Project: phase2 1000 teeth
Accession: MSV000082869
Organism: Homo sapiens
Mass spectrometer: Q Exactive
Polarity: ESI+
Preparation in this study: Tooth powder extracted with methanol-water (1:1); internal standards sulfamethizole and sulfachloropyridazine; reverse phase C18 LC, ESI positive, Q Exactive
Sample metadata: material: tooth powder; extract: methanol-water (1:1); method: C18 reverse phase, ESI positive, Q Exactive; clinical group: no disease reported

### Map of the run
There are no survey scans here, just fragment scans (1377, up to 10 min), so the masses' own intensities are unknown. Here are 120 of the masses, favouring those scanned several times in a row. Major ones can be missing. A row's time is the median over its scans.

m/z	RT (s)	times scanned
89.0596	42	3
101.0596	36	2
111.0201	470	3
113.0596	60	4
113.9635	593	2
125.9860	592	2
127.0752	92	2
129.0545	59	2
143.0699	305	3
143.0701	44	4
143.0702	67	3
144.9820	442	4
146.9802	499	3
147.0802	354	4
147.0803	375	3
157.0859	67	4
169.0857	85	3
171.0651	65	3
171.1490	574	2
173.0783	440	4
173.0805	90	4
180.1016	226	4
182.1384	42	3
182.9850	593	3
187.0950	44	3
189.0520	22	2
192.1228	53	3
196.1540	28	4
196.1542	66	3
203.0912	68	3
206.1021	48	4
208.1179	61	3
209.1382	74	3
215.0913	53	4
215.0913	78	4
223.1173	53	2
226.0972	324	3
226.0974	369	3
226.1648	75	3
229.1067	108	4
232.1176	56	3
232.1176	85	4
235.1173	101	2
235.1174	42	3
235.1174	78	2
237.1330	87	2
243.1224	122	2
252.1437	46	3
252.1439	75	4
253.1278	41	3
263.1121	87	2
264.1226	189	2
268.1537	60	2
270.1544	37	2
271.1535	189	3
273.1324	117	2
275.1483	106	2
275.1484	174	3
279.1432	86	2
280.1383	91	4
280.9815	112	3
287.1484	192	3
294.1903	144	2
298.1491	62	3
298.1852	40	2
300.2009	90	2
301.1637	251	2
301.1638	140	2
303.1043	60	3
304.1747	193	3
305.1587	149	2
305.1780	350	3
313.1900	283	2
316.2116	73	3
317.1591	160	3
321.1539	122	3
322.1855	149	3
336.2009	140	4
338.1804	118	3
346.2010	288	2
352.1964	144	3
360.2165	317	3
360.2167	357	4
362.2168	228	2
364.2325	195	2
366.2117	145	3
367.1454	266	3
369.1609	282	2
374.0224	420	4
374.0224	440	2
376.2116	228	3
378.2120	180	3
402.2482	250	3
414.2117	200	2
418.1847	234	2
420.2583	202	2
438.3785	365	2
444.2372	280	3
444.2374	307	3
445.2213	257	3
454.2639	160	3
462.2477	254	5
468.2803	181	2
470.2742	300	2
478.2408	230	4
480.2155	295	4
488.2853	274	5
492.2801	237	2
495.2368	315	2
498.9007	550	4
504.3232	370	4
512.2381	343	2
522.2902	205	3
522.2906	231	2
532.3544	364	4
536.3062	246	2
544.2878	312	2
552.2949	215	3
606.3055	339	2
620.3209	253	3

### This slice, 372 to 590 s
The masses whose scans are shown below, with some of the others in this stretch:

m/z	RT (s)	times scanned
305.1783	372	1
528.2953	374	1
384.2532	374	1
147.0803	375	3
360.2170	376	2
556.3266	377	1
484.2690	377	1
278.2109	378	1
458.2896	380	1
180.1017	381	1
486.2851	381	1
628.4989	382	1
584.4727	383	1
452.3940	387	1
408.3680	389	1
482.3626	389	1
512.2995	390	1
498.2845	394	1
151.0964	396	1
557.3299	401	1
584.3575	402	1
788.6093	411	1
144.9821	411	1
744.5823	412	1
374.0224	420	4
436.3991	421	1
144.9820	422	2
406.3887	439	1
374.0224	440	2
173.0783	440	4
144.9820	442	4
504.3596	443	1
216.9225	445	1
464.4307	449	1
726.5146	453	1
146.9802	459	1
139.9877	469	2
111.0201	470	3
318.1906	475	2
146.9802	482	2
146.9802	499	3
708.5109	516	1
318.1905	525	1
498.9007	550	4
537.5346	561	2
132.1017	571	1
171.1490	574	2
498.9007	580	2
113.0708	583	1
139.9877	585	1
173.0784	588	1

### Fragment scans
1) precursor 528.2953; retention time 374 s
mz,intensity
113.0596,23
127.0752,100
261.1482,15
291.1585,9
C30H42NO7+; most likely C30H38O7 as [M+NH4]+. No structure assigned. Likely class: Benzene and substituted derivatives.

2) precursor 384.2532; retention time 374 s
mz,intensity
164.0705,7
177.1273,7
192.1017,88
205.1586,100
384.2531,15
C24H34NO3+; most likely C24H33NO3 as [M+H]+. No structure assigned.

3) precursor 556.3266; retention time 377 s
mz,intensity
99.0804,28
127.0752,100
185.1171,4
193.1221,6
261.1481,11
C32H46NO7+; most likely C32H42O7 as [M+NH4]+. No structure assigned. Likely class: Benzene and substituted derivatives.
Possible structures for C32H42O7 [M+NH4]+ (probability):
  C=C(C)C(=O)OC(C)COc1ccc(C(C)(C)c2ccc(OCC(C)OCC(C)OC(=O)C(=C)C)cc2)cc1 (in silico) 16%
  other 84%

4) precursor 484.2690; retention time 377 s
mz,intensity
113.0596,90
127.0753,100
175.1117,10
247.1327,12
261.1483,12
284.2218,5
The ion is C28H38NO6+. Likely class: Benzene and substituted derivatives.

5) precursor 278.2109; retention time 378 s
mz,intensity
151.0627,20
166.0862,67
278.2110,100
Putatively 2-Ethylhexyl 4-(dimethylamino)benzoate (C17H27NO2, [M+H]+): C(=O)(OCC(CC)CCCC)c1ccc(N(C)C)cc1 Ambiguous: Terbucarb (CNC(=O)Oc1c(C(C)(C)C)cc(C)cc1C(C)(C)C) fits too. Compound class: Benzenoids > Benzene and substituted derivatives.

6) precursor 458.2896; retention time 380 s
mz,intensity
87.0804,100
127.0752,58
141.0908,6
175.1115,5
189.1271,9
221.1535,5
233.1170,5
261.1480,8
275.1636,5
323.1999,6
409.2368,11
Tentative composition C27H40NO5+.

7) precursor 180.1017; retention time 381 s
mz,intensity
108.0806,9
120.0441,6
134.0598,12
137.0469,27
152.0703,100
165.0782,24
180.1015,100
Fragments: 152.0703 C8H10NO2+, 134.0598 C8H8NO+, 120.0441 C7H6NO+, 108.0806 C7H10N+. The ion is C10H14NO2+. Likely class: Benzene and substituted derivatives.

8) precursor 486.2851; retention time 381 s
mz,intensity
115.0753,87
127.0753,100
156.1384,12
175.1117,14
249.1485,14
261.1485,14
C28H40NO6+; most likely C28H36O6 as [M+NH4]+. No structure assigned. Likely class: Benzene and substituted derivatives.
Possible structures for C28H36O6 [M+NH4]+ (probability):
  C=C(C)C(=O)OC(C)COc1ccc(C(C)(C)c2ccc(OCC(C)OC(=O)CC)cc2)cc1 (in silico) 16%
  other 84%

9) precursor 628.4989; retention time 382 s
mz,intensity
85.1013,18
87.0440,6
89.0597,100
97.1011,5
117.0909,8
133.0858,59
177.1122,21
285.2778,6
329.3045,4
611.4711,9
Level 3: related to the [M+NH4]+ ion of Polidocanol, CCCCCCCCCCCCOCCOCCOCCOCCOCCOCCOCCOCCOCCO, with +C2H4 (+28.0313 Da). 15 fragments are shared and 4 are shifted. That gives C32H66O10 ([M+NH4]+). Reads as C2H4 more (chain two carbons longer, or two methyls). The formula is firmer than the structure.

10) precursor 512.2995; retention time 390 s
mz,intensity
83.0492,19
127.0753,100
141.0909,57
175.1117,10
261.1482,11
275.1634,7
The ion is C30H42NO6+. Likely class: Benzene and substituted derivatives.

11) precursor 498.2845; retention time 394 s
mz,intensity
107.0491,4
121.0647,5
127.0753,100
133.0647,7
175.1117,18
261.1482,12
Fragment formulas: 261.1482 C16H21O3+, 175.1117 C12H15O+, 133.0647 C9H9O+, 127.0753 C7H11O2+, 121.0647 C8H9O+, 107.0491 C7H7O+. The ion is C29H40NO6+. Likely class: Benzene and substituted derivatives.

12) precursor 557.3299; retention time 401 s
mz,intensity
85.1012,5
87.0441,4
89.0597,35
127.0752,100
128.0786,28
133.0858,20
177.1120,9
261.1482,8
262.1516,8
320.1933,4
Small ions: 133.0858 C6H13O3+, 127.0752 C7H11O2+, 89.0597 C4H9O2+. Possible markers: 133.0858 (polyethylene glycol unit), 89.0597 (polyethylene glycol unit). Formula: undetermined. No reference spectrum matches.

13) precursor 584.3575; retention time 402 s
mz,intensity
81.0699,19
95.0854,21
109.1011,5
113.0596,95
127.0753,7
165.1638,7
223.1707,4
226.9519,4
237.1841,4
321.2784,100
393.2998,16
Tentative formulas, best first: C34H50NO7+ 0.78. Under C34H50NO7+: fragments: 321.2784 C21H37O2+, 113.0596 C6H9O2+, 95.0854 C7H11+, 81.0699 C6H9+. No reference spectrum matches.

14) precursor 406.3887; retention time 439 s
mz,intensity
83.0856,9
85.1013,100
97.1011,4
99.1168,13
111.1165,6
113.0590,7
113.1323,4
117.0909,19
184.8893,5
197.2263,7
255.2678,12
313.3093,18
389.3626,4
C23H52NO4+; most likely C23H48O4 as [M+NH4]+. No structure assigned.
Possible structures for C23H48O4 [M+NH4]+ (probability):
  CCCCCCCCCCCCCCOCC(C)OCC(C)OCC(C)O 23%
  2-[2-(2-tetradecoxypropoxy)propoxy]propan-1-ol, CCCCCCCCCCCCCCOC(C)COC(C)COC(C)CO 3%
  other 74%

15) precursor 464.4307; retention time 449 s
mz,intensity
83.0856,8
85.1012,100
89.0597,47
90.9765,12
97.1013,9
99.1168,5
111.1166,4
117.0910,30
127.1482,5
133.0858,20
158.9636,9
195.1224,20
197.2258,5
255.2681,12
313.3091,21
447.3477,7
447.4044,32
Peaks explained: 447.4044 C26H55O5+, 255.2681 C17H35O+, 195.1224 C8H19O5+, 117.0910 C6H13O2+, 97.1013 C7H13+, 85.1012 C6H13+. C26H58NO5+; most likely C26H54O5 as [M+NH4]+. No structure assigned. Likely class: Organooxygen compounds.
Possible structures for C26H54O5 [M+NH4]+ (probability):
  CCCCCCCCCCCCCCOCC(C)OCC(C)OCC(C)OCC(C)O (in silico) 19%
  other 81%

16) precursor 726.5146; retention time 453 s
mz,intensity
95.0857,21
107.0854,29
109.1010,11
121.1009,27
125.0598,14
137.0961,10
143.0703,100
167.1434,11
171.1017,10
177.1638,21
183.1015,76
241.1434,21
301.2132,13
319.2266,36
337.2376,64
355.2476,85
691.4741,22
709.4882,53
The ion is C40H72NO10+.

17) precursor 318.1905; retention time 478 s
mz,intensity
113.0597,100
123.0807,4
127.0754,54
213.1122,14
Tentative composition C15H28NO6+.

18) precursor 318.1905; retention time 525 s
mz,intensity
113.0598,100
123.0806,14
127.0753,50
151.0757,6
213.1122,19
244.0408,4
Tentative composition C15H28NO6+.

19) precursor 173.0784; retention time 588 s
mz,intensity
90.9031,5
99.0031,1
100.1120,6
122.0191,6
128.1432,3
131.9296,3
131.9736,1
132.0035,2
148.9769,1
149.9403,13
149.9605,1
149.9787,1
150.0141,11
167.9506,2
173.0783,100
Tentative composition C6H14NaO4+. This spectrum alone may not be enough to confirm it.

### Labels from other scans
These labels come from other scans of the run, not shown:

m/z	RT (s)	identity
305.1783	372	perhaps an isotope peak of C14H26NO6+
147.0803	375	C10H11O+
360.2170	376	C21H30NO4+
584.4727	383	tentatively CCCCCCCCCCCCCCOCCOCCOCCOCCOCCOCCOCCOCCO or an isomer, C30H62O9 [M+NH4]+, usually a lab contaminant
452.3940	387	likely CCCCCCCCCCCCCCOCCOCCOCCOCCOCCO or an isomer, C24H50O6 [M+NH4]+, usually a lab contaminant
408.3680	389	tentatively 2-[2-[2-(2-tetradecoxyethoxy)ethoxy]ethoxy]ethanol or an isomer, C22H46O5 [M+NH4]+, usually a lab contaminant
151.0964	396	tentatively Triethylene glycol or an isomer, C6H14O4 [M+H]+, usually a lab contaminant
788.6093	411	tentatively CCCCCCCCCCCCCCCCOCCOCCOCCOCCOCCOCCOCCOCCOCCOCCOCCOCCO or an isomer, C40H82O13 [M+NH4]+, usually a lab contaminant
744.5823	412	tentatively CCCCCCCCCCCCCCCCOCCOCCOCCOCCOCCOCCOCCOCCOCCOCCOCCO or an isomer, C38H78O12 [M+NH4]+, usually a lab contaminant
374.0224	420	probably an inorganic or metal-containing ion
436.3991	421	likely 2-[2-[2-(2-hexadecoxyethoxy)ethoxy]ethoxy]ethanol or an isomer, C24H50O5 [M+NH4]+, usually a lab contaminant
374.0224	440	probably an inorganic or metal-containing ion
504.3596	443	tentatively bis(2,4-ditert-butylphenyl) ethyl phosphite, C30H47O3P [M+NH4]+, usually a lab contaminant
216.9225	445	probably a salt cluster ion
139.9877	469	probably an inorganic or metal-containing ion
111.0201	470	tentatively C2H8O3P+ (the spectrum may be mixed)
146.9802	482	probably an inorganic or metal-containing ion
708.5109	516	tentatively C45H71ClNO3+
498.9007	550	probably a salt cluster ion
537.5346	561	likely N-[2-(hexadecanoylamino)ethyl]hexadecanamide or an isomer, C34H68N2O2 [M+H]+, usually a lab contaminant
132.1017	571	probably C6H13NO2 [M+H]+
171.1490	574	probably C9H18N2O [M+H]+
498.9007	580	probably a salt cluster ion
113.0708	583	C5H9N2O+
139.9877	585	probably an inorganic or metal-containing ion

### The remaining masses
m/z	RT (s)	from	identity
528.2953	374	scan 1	probably C30H38O7 [M+NH4]+
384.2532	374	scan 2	probably C24H33NO3 [M+H]+
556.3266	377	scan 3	probably C32H42O7 [M+NH4]+
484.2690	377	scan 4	C28H38NO6+
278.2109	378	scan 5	putatively 2-Ethylhexyl 4-(dimethylamino)benzoate or an isomer, C17H27NO2 [M+H]+
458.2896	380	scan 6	tentatively C27H40NO5+
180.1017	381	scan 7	C10H14NO2+
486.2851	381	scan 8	probably C28H36O6 [M+NH4]+
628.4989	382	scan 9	probably C32H66O10 [M+NH4]+, in a PEG-type series, so probably a contaminant
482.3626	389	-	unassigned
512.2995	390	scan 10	C30H42NO6+
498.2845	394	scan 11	C29H40NO6+
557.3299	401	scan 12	unassigned
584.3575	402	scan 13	unassigned
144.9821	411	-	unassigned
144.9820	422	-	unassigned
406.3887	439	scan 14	probably C23H48O4 [M+NH4]+
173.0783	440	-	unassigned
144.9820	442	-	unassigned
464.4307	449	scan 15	probably C26H54O5 [M+NH4]+
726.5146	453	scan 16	C40H72NO10+
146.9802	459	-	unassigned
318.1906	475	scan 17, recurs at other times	tentatively C15H28NO6+ (perhaps background, or a peak's tail)
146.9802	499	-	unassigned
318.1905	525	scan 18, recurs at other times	tentatively C15H28NO6+ (perhaps background, or a peak's tail)
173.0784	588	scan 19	tentatively C6H14NaO4+